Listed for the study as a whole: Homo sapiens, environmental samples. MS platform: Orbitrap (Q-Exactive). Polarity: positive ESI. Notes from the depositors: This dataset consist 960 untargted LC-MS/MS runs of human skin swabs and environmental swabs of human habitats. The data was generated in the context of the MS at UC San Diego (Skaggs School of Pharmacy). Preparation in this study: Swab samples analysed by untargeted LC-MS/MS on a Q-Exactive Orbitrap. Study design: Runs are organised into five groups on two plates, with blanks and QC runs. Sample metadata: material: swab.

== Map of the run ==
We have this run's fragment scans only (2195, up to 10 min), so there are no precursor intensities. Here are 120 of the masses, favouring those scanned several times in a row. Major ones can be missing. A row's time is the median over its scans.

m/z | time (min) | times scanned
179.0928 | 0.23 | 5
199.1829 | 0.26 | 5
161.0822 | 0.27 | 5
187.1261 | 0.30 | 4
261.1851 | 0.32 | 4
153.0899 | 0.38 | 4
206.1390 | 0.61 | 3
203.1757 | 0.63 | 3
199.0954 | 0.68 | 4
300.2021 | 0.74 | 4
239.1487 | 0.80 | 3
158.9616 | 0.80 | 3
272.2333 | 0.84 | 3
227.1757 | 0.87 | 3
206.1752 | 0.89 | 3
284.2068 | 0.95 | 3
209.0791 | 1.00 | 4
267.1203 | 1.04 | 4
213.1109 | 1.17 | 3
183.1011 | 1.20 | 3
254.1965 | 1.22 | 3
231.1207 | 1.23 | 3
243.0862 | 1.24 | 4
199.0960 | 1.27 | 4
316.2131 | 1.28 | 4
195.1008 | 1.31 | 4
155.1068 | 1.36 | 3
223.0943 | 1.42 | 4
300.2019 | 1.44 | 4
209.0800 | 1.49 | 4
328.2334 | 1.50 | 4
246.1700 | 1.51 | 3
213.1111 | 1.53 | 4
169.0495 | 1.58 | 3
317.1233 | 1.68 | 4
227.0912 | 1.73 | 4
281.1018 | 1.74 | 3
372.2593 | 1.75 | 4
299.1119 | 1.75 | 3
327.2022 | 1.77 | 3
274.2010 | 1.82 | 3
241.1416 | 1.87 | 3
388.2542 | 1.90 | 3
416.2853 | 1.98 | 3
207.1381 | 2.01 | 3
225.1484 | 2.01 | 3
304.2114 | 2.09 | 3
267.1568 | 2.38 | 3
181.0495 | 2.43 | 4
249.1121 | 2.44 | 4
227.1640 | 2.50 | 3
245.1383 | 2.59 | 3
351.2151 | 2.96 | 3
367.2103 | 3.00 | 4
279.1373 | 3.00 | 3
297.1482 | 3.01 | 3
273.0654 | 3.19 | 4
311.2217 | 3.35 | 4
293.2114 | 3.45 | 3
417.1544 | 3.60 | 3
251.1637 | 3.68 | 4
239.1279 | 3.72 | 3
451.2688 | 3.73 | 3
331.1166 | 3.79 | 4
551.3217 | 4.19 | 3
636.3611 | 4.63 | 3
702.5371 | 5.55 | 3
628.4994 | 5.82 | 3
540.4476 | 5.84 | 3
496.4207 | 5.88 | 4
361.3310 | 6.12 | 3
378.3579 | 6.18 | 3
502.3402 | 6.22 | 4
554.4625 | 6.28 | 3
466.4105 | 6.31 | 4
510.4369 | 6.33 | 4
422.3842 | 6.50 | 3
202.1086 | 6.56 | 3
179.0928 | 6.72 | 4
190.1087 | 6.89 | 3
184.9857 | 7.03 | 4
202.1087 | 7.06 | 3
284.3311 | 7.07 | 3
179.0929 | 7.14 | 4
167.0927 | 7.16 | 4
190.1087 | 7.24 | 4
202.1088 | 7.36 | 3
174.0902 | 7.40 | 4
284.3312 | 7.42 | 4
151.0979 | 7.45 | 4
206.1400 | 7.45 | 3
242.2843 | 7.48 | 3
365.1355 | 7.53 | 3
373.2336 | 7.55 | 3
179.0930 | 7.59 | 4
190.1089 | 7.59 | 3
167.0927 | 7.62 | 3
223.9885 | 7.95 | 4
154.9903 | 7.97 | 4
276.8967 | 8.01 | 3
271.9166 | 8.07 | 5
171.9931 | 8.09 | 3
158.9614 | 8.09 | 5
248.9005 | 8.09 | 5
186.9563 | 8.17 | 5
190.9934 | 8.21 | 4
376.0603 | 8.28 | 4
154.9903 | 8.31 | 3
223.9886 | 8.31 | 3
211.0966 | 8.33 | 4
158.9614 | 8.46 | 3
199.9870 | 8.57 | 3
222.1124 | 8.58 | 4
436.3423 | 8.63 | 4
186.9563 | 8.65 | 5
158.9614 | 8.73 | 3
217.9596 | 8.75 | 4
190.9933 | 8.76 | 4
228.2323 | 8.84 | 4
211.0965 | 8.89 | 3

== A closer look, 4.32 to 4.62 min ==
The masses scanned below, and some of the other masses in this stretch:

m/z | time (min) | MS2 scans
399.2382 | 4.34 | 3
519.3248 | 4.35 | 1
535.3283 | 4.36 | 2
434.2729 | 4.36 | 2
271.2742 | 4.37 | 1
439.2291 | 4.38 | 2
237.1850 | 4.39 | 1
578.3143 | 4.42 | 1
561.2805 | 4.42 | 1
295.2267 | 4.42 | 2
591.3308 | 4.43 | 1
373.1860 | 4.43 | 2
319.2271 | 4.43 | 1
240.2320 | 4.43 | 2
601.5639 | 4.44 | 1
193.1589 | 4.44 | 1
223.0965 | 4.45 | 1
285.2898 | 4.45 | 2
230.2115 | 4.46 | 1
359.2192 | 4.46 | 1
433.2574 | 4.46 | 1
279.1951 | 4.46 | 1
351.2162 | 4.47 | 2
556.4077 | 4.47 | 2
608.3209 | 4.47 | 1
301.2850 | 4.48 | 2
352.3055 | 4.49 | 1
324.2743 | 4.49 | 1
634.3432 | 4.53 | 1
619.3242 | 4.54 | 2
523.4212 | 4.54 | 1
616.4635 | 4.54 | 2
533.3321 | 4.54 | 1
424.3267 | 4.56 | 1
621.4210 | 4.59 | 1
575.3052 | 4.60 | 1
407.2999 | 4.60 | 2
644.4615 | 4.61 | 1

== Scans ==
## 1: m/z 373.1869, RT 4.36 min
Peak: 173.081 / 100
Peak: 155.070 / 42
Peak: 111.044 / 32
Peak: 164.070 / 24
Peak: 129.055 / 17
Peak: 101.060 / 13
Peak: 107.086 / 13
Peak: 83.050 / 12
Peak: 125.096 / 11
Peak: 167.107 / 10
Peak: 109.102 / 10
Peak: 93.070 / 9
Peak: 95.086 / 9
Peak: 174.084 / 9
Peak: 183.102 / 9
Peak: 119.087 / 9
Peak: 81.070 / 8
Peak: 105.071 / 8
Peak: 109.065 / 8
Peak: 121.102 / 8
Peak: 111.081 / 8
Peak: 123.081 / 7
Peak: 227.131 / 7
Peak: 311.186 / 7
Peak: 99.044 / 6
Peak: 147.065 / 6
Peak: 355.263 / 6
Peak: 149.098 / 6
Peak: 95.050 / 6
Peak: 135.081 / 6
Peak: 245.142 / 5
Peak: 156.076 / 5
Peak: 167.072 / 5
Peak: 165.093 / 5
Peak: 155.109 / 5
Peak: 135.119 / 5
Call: Ranked ion formulas (unconfirmed): C19H25N4O4+, score 0.40; C18H29O8+, score 0.22. By mass alone: 135.081 C9H11O+, 129.055 C6H9O3+, 125.096 C8H13O+, 123.081 C8H11O+, 121.102 C9H13+, 111.081 C7H11O+, 111.044 C6H7O2+, 109.102 C8H13+, 109.065 C7H9O+, 107.086 C8H11+, 101.060 C5H9O2+, 99.044 C5H7O2+, 95.086 C7H11+, 95.050 C6H7O+, 93.070 C7H9+, 83.050 C5H7O+, 81.070 C6H9+.

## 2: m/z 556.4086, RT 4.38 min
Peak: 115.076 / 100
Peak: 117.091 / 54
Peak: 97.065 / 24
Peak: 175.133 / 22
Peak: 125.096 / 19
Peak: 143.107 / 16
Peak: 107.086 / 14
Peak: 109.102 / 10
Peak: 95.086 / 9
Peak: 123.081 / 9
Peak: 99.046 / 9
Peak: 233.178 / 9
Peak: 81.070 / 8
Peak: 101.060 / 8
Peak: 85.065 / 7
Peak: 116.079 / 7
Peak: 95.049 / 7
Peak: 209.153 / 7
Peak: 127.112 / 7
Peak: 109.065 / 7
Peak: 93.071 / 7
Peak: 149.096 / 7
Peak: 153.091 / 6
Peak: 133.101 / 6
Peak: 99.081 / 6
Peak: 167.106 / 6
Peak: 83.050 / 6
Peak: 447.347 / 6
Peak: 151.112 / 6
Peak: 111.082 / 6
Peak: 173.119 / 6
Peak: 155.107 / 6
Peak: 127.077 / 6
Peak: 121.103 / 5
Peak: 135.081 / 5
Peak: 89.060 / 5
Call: C27H58NO10+; most likely C27H54O10 as [M+NH4]+. No structure assigned. A better scan would help confirm this. (p = 0.83).
Annotated peaks: 81.070 C6H9+ | 83.050 C5H7O+ | 85.065 C5H9O+ | 89.060 C4H9O2+ | 95.049 C6H7O+ | 95.086 C7H11+ | 97.065 C6H9O+ | 99.081 C6H11O+ | 101.060 C5H9O2+ | 107.086 C8H11+ | 109.065 C7H9O+ | 109.102 C8H13+ | 115.076 C6H11O2+ | 117.091 C6H13O2+ | 123.081 C8H11O+ | 125.096 C8H13O+ | 127.112 C8H15O+ | 133.101 C10H13+ | 135.081 C9H11O+ | 143.107 C8H15O2+ | 149.096 C10H13O+ | 151.112 C10H15O+ | 153.091 C9H13O2+ | 155.107 C9H15O2+ | 167.106 C10H15O2+ | 175.133 C9H19O3+ | 209.153 C13H21O2+

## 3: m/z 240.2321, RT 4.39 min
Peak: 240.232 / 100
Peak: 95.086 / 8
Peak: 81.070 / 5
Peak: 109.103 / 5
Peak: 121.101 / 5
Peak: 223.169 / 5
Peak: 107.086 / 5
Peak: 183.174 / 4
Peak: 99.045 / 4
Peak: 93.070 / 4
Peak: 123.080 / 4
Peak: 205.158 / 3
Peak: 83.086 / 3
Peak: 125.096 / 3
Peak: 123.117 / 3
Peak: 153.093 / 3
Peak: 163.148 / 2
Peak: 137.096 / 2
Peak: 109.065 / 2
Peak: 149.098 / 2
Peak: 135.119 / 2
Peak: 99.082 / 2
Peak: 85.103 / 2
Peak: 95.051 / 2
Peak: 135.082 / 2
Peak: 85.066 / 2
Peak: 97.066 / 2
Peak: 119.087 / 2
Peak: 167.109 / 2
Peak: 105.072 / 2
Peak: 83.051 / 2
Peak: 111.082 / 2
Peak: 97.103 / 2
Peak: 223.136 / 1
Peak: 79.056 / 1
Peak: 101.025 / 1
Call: Ion formula C15H30NO+; adduct and structure open.

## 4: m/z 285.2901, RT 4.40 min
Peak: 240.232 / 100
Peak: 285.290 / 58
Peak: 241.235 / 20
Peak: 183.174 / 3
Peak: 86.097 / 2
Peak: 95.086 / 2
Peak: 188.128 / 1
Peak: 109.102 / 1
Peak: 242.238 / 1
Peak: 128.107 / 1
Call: Likely N-[3-(Dimethylamino)propyl]dodecanamide, CCCCCCCCCCCC(=O)NCCCN(C)C or a close isomer (C17H36N2O, [M+H]+). (p = 0.90).
Annotated peaks: 240.232 C15H30NO+ (C2H7N lost) | 285.290 C17H37N2O+ (precursor)

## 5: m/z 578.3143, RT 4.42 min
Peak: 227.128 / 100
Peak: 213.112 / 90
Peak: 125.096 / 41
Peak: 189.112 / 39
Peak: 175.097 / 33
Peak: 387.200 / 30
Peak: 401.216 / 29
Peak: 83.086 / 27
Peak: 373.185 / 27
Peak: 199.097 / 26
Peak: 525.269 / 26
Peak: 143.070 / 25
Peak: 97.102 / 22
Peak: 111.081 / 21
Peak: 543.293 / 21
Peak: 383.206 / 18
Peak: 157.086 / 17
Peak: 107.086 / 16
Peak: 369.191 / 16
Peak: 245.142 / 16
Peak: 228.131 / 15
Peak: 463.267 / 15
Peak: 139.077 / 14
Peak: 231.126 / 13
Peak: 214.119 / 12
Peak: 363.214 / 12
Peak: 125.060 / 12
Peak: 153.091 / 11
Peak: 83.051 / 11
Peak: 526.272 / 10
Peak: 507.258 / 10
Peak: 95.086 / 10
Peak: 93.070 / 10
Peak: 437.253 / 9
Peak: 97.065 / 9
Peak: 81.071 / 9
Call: Best ion formula, uncertain: C27H48NO12+.
Annotated peaks: 81.071 C6H9+ | 83.086 C6H11+ | 93.070 C7H9+ | 95.086 C7H11+ | 97.065 C6H9O+ | 97.102 C7H13+ | 107.086 C8H11+ | 111.081 C7H11O+ | 125.060 C7H9O2+ | 125.096 C8H13O+ | 143.070 C7H11O3+ | 153.091 C9H13O2+ | 157.086 C8H13O3+ | 175.097 C8H15O4+ | 189.112 C9H17O4+ | 199.097 C10H15O4+ | 213.112 C11H17O4+ | 227.128 C12H19O4+ | 231.126 C14H17NO2+• | 245.142 C15H19NO2+• | 369.191 C19H29O7+ | 373.185 C18H29O8+ | 383.206 C20H31O7+ | 387.200 C19H31O8+ | 401.216 C20H33O8+ | 437.253 C24H37O7+ | 507.258 C27H39O9+ | 525.269 C27H41O10+ (2 H2O + NH3 lost)

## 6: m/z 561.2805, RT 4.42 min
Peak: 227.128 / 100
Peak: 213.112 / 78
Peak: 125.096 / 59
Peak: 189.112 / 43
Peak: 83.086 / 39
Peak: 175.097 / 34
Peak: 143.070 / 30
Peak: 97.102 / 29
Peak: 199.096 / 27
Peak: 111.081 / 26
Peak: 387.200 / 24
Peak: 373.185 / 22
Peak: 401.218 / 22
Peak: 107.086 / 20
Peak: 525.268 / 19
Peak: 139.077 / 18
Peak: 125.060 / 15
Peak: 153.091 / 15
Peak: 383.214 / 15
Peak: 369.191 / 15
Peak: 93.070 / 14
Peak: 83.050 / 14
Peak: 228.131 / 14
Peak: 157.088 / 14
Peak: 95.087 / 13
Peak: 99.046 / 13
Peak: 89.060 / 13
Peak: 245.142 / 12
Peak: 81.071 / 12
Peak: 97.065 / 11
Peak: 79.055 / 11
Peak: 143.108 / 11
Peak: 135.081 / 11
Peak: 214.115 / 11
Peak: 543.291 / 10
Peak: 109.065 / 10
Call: Ranked ion formulas (unconfirmed): C29H41N2O9+, score 0.38; C27H46O10P+, score 0.08. By mass alone: 143.070 C7H11O3+, 135.081 C9H11O+, 125.096 C8H13O+, 125.060 C7H9O2+, 111.081 C7H11O+, 109.065 C7H9O+, 107.086 C8H11+, 97.102 C7H13+, 97.065 C6H9O+, 93.070 C7H9+, 89.060 C4H9O2+, 83.086 C6H11+, 83.050 C5H7O+, 79.055 C6H7+.

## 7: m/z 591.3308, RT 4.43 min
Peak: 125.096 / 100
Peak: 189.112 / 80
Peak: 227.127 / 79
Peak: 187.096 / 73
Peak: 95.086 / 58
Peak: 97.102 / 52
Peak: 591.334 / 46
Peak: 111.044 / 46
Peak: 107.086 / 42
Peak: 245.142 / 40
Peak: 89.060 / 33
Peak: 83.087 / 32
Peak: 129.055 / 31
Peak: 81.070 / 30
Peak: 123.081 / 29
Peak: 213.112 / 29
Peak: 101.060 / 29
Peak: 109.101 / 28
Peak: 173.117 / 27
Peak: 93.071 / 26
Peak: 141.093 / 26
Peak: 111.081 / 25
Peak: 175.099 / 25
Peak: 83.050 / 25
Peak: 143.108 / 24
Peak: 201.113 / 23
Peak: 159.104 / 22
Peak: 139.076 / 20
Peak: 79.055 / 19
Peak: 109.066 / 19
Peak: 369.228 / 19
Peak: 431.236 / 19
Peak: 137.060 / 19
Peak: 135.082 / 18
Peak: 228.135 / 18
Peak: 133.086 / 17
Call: By mass alone: 173.117 C9H17O3+, 133.086 C6H13O3+, 129.055 C6H9O3+, 125.096 C8H13O+, 123.081 C8H11O+, 111.081 C7H11O+, 111.044 C6H7O2+, 109.101 C8H13+, 107.086 C8H11+, 101.060 C5H9O2+, 97.102 C7H13+, 95.086 C7H11+, 89.060 C4H9O2+, 83.050 C5H7O+, 81.070 C6H9+, 79.055 C6H7+. Often a marker: 133.086 (polyethylene glycol unit), 89.060 (polyethylene glycol unit); isomers are possible.

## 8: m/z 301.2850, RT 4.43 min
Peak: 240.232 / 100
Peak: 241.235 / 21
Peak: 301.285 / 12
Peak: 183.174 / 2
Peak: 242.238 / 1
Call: Likely lauramidopropyl dimethylamine oxide, CCCCCCCCCCCC(=O)NCCC[N+](C)(C)[O-] or a close isomer (C17H36N2O2, [M+H]+). (p = 0.76). Class: Fatty Acyls.
Annotated peaks: 240.232 C15H30NO+ (C2H7NO lost) | 301.285 C17H37N2O2+ (precursor)

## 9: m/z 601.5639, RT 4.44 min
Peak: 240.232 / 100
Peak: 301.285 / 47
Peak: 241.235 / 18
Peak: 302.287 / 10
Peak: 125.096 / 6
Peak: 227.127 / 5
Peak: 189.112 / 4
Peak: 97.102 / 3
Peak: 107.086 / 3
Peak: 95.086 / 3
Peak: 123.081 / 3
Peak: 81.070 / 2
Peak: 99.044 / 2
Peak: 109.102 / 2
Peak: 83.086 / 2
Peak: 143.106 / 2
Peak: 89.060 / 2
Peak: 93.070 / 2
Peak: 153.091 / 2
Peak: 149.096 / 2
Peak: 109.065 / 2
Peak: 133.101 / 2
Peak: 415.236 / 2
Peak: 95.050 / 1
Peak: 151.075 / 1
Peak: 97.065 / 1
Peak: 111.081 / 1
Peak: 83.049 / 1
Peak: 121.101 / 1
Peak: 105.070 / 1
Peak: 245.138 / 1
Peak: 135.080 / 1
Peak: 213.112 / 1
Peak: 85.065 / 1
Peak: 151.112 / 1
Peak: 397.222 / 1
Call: Appears at about the same time as scan 8, and together they fit one molecule, C17H36N2O2, as [M+H]+ there and [2M+H]+ here. The ion is then C34H73N4O4+.
Annotated peaks: 125.096 C8H13O+ | 227.127 C12H19O4+ | 240.232 C15H30NO+ | 301.285 C17H37N2O2+

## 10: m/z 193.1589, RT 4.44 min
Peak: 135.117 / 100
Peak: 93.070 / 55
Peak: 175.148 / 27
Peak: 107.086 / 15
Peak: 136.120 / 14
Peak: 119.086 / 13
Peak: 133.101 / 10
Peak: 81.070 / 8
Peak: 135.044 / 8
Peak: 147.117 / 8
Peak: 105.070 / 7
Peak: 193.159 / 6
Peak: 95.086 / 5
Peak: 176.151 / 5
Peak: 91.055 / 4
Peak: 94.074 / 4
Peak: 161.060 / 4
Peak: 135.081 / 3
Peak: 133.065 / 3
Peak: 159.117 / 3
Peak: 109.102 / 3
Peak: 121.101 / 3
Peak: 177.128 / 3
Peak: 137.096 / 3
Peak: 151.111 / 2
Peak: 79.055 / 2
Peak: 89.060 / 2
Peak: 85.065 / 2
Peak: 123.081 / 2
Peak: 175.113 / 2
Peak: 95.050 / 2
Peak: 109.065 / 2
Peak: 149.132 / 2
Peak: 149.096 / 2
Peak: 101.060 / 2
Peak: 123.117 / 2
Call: C13H21O+; most likely C13H20O as [M+H]+. No structure assigned. (p = 0.79).
Annotated peaks: 81.070 C6H9+ | 91.055 C7H7+ | 93.070 C7H9+ | 95.086 C7H11+ (C6H10O lost) | 105.070 C8H9+ (C5H12O lost) | 107.086 C8H11+ (C5H10O lost) | 119.086 C9H11+ (C4H10O lost) | 133.101 C10H13+ (C3H8O lost) | 135.117 C10H15+ (C3H6O lost) | 147.117 C11H15+ (C2H6O lost) | 175.148 C13H19+ (H2O lost) | 193.159 C13H21O+ (precursor)
Candidates for C13H20O [M+H]+, with the chance of each: Ionone, CC(=O)C=CC1C(C)=CCCC1(C)C: 10% | 1-(3-methyl-6-prop-1-en-2-ylcyclohex-2-en-1-yl)propan-2-one, C=C(C)C1CCC(C)=CC1CC(C)=O: 5% | pseudoionone, CC(=O)C=CC=C(C)CCC=C(C)C: 4% | none of these: 81%

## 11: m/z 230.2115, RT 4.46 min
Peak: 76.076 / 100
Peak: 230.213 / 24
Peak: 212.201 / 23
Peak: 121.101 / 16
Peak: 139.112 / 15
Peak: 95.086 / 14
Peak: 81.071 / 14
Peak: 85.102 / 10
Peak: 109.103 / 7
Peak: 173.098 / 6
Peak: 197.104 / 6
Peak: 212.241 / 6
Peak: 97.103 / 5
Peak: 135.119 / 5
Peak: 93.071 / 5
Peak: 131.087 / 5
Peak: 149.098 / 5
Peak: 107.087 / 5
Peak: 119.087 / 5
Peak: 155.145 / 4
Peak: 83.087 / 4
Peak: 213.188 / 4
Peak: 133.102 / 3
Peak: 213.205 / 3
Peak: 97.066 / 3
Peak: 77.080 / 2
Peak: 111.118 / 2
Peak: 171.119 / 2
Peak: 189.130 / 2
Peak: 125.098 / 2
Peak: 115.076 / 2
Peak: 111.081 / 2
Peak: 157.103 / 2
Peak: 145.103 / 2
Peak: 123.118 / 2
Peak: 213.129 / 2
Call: C13H28NO2+; most likely C13H27NO2 as [M+H]+. No structure assigned. (p = 0.93). Class: Fatty Acyls. A better scan would help confirm this.
Annotated peaks: 76.076 C3H10NO+ | 81.071 C6H9+ | 85.102 C6H13+ | 95.086 C7H11+ | 121.101 C9H13+ | 212.201 C13H26NO+ (H2O lost) | 230.213 C13H28NO2+ (precursor)
Candidates for C13H27NO2 [M+H]+, with the chance of each: N-(2-hydroxypropyl)decanamide, CCCCCCCCCC(=O)NCC(C)O: 46% | none of these: 54%

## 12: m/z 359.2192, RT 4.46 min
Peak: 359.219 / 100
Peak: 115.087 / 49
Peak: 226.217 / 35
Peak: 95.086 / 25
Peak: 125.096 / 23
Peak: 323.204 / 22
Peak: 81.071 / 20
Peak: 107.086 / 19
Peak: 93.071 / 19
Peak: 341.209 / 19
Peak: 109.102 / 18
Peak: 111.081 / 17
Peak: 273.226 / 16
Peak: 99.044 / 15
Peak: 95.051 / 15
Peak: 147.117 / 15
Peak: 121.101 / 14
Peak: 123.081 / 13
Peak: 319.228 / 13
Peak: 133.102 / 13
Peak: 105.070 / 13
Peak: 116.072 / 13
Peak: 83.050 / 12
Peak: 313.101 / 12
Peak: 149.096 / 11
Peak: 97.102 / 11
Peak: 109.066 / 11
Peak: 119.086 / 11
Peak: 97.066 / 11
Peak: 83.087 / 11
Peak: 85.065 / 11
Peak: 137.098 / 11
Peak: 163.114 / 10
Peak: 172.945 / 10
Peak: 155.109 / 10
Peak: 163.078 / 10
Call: Ion formula C20H32NaO4+; adduct and structure open. A better scan would help confirm this.

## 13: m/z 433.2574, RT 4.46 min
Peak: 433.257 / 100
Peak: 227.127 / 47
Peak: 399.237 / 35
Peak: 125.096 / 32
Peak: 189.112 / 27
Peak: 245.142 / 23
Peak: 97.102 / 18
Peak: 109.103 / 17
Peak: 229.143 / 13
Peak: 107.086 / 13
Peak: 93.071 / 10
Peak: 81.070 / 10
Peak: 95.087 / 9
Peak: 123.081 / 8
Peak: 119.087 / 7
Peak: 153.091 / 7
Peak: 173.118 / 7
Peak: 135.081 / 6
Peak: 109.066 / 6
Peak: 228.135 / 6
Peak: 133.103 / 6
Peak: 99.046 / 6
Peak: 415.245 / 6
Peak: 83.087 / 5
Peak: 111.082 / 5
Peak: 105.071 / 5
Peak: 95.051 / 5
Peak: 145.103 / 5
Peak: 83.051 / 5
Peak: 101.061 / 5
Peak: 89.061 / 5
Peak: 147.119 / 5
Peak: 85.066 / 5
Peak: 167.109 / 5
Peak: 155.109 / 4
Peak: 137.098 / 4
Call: Best ion formula, uncertain: C23H38NaO6+. This ion alone may not settle the call. (p = 0.52).
Annotated peaks: 81.070 C6H9+ | 97.102 C7H13+ | 107.086 C8H11+ | 123.081 C8H11O+ | 125.096 C8H13O+ | 135.081 C9H11O+ | 153.091 C9H13O2+ | 173.118 C9H17O3+ | 189.112 C9H17O4+ | 227.127 C12H19O4+ | 229.143 C12H21O4+ | 415.245 C23H36NaO5+ (H2O lost) | 433.257 C23H38NaO6+ (precursor)

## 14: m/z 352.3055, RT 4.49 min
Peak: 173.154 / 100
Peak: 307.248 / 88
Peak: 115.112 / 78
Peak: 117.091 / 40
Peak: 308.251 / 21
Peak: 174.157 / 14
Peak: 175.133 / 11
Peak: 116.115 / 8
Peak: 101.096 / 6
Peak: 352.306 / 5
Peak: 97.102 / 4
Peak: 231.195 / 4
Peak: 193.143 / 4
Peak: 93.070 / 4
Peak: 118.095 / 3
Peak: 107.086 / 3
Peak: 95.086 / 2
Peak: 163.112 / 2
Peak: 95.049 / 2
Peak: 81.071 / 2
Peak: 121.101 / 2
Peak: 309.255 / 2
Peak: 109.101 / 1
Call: C18H42NO5+; most likely C18H38O5 as [M+NH4]+. No structure assigned. (p = 0.86).
Annotated peaks: 97.102 C7H13+ | 101.096 C6H13O+ | 115.112 C7H15O+ | 117.091 C6H13O2+ | 173.154 C10H21O2+ | 175.133 C9H19O3+ | 307.248 C16H35O5+ (C2H7N lost) | 352.306 C18H42NO5+ (precursor)
Candidates for C18H38O5 [M+NH4]+, with the chance of each: 1-[2-[2-[2-(2-ethoxypropoxy)propoxy]propoxy]propoxy]butane, CCCCOCC(C)OCC(C)OCC(C)OCC(C)OCC: 14% | none of these: 86%

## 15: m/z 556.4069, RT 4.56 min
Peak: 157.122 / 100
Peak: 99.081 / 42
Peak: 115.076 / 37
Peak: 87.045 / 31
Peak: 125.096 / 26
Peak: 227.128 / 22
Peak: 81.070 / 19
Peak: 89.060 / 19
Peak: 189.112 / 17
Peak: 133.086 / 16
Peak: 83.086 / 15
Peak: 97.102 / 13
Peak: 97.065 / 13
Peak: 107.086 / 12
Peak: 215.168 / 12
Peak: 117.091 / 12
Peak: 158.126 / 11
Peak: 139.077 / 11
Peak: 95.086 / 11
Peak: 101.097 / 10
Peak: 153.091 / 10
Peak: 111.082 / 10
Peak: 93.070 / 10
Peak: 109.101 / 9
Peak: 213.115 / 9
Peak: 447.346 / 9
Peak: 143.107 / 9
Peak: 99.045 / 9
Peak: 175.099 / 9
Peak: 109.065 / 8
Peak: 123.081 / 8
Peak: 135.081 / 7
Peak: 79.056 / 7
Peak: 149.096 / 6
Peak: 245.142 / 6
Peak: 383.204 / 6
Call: C27H58NO10+; most likely C27H54O10 as [M+NH4]+. No structure assigned. A better scan would help confirm this. (p = 0.80).
Annotated peaks: 81.070 C6H9+ | 83.086 C6H11+ | 87.045 C4H7O2+ | 89.060 C4H9O2+ | 93.070 C7H9+ | 95.086 C7H11+ | 97.065 C6H9O+ | 97.102 C7H13+ | 99.045 C5H7O2+ | 99.081 C6H11O+ | 101.097 C6H13O+ | 107.086 C8H11+ | 109.065 C7H9O+ | 109.101 C8H13+ | 115.076 C6H11O2+ | 117.091 C6H13O2+ | 123.081 C8H11O+ | 125.096 C8H13O+ | 133.086 C6H13O3+ | 135.081 C9H11O+ | 143.107 C8H15O2+ | 149.096 C10H13O+ | 153.091 C9H13O2+ | 157.122 C9H17O2+ | 189.112 C9H17O4+ | 215.168 C15H21N+• | 227.128 C12H19O4+

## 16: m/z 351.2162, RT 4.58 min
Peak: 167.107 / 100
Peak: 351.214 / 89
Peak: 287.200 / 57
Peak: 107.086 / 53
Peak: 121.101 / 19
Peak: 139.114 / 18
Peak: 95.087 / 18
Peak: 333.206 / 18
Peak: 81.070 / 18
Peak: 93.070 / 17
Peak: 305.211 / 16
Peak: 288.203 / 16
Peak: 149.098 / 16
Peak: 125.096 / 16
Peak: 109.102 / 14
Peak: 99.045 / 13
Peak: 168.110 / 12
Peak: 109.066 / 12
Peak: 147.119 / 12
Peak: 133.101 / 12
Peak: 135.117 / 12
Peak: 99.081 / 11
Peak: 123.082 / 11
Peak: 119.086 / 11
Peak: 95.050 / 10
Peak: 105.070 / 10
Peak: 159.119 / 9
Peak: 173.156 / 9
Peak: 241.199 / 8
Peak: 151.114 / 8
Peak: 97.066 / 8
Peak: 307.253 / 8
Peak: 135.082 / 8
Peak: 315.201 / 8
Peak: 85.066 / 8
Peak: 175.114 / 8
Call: Ranked ion formulas (unconfirmed): C20H31O5+, score 0.88. The first would be C20H30O5 as [M+H]+. Under C20H31O5+: fragments: 333.206 C20H29O4+, 305.211 C19H29O3+, 287.200 C19H27O2+, 167.107 C10H15O2+, 135.117 C10H15+, 133.101 C10H13+, 125.096 C8H13O+, 121.101 C9H13+, 119.086 C9H11+, 109.102 C8H13+, 107.086 C8H11+, 105.070 C8H9+, 99.081 C6H11O+, 95.050 C6H7O+, 93.070 C7H9+, 81.070 C6H9+. Mass differences fit H2O to 333.206, CH2O2 to 305.211, CH2O2 + H2O to 287.200.

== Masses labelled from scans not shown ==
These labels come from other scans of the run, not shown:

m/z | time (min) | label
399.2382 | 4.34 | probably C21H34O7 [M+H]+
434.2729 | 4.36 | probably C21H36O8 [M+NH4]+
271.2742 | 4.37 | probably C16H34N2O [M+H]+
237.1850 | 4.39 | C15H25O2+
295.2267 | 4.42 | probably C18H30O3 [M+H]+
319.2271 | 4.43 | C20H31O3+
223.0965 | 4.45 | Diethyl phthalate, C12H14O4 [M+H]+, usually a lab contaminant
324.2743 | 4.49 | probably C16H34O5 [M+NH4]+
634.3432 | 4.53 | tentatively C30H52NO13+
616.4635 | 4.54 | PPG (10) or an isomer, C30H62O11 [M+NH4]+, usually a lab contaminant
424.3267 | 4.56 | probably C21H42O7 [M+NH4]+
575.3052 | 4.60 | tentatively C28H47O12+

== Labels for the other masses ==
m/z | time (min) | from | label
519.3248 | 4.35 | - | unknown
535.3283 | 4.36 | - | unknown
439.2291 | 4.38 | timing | probably [M+Na]+ of the molecule that gives 434.2729 (C21H36O8)
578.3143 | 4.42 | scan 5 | tentatively C27H48NO12+
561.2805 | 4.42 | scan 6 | unknown
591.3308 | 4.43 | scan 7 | unknown
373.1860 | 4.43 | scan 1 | unknown
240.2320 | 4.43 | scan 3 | probably C15H30NO+
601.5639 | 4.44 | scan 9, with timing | probably [2M+H]+ of the molecule that gives 301.2850 (likely lauramidopropyl dimethylamine oxide or an isomer), usually a lab contaminant
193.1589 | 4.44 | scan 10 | probably C13H20O [M+H]+
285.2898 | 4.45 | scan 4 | likely N-[3-(Dimethylamino)propyl]dodecanamide or an isomer, C17H36N2O [M+H]+, usually a lab contaminant
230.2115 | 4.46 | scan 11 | probably C13H27NO2 [M+H]+
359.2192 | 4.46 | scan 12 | probably C20H32NaO4+
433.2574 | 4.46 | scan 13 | tentatively C23H38NaO6+
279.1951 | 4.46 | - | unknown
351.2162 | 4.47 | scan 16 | unknown
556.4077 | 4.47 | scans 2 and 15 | probably C27H54O10 [M+NH4]+, in a PEG-type series, so probably a contaminant
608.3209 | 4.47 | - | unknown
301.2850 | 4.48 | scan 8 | likely lauramidopropyl dimethylamine oxide or an isomer, C17H36N2O2 [M+H]+, usually a lab contaminant
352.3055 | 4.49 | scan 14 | probably C18H38O5 [M+NH4]+
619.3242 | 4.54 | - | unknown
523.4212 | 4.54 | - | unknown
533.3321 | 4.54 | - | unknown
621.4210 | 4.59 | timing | probably [M+Na]+ of the molecule that gives 616.4635 (PPG (10) or an isomer), usually a lab contaminant
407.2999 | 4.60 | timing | probably [M+H]+ of the molecule that gives 424.3267 (C21H42O7)
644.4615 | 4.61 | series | probably an ethoxylated polymer, one of a series 44.026 Da apart in neutral mass

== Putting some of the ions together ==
- At 4.36 min, 2 masses probably come from one molecule, C21H36O8: 434.2729 [M+NH4]+ and 439.2291 [M+Na]+.
- At 4.48 min, 2 masses probably come from one molecule, likely lauramidopropyl dimethylamine oxide or an isomer (C17H36N2O2), usually a lab contaminant: 301.2850 [M+H]+ and 601.5639 [2M+H]+.
- At 4.54 min, 2 masses probably come from one molecule, PPG (10) or an isomer (C30H62O11), usually a lab contaminant: 616.4635 [M+NH4]+ and 621.4210 [M+Na]+.
- At 4.56 min, 2 masses probably come from one molecule, C21H42O7: 424.3267 [M+NH4]+ and 407.2999 [M+H]+.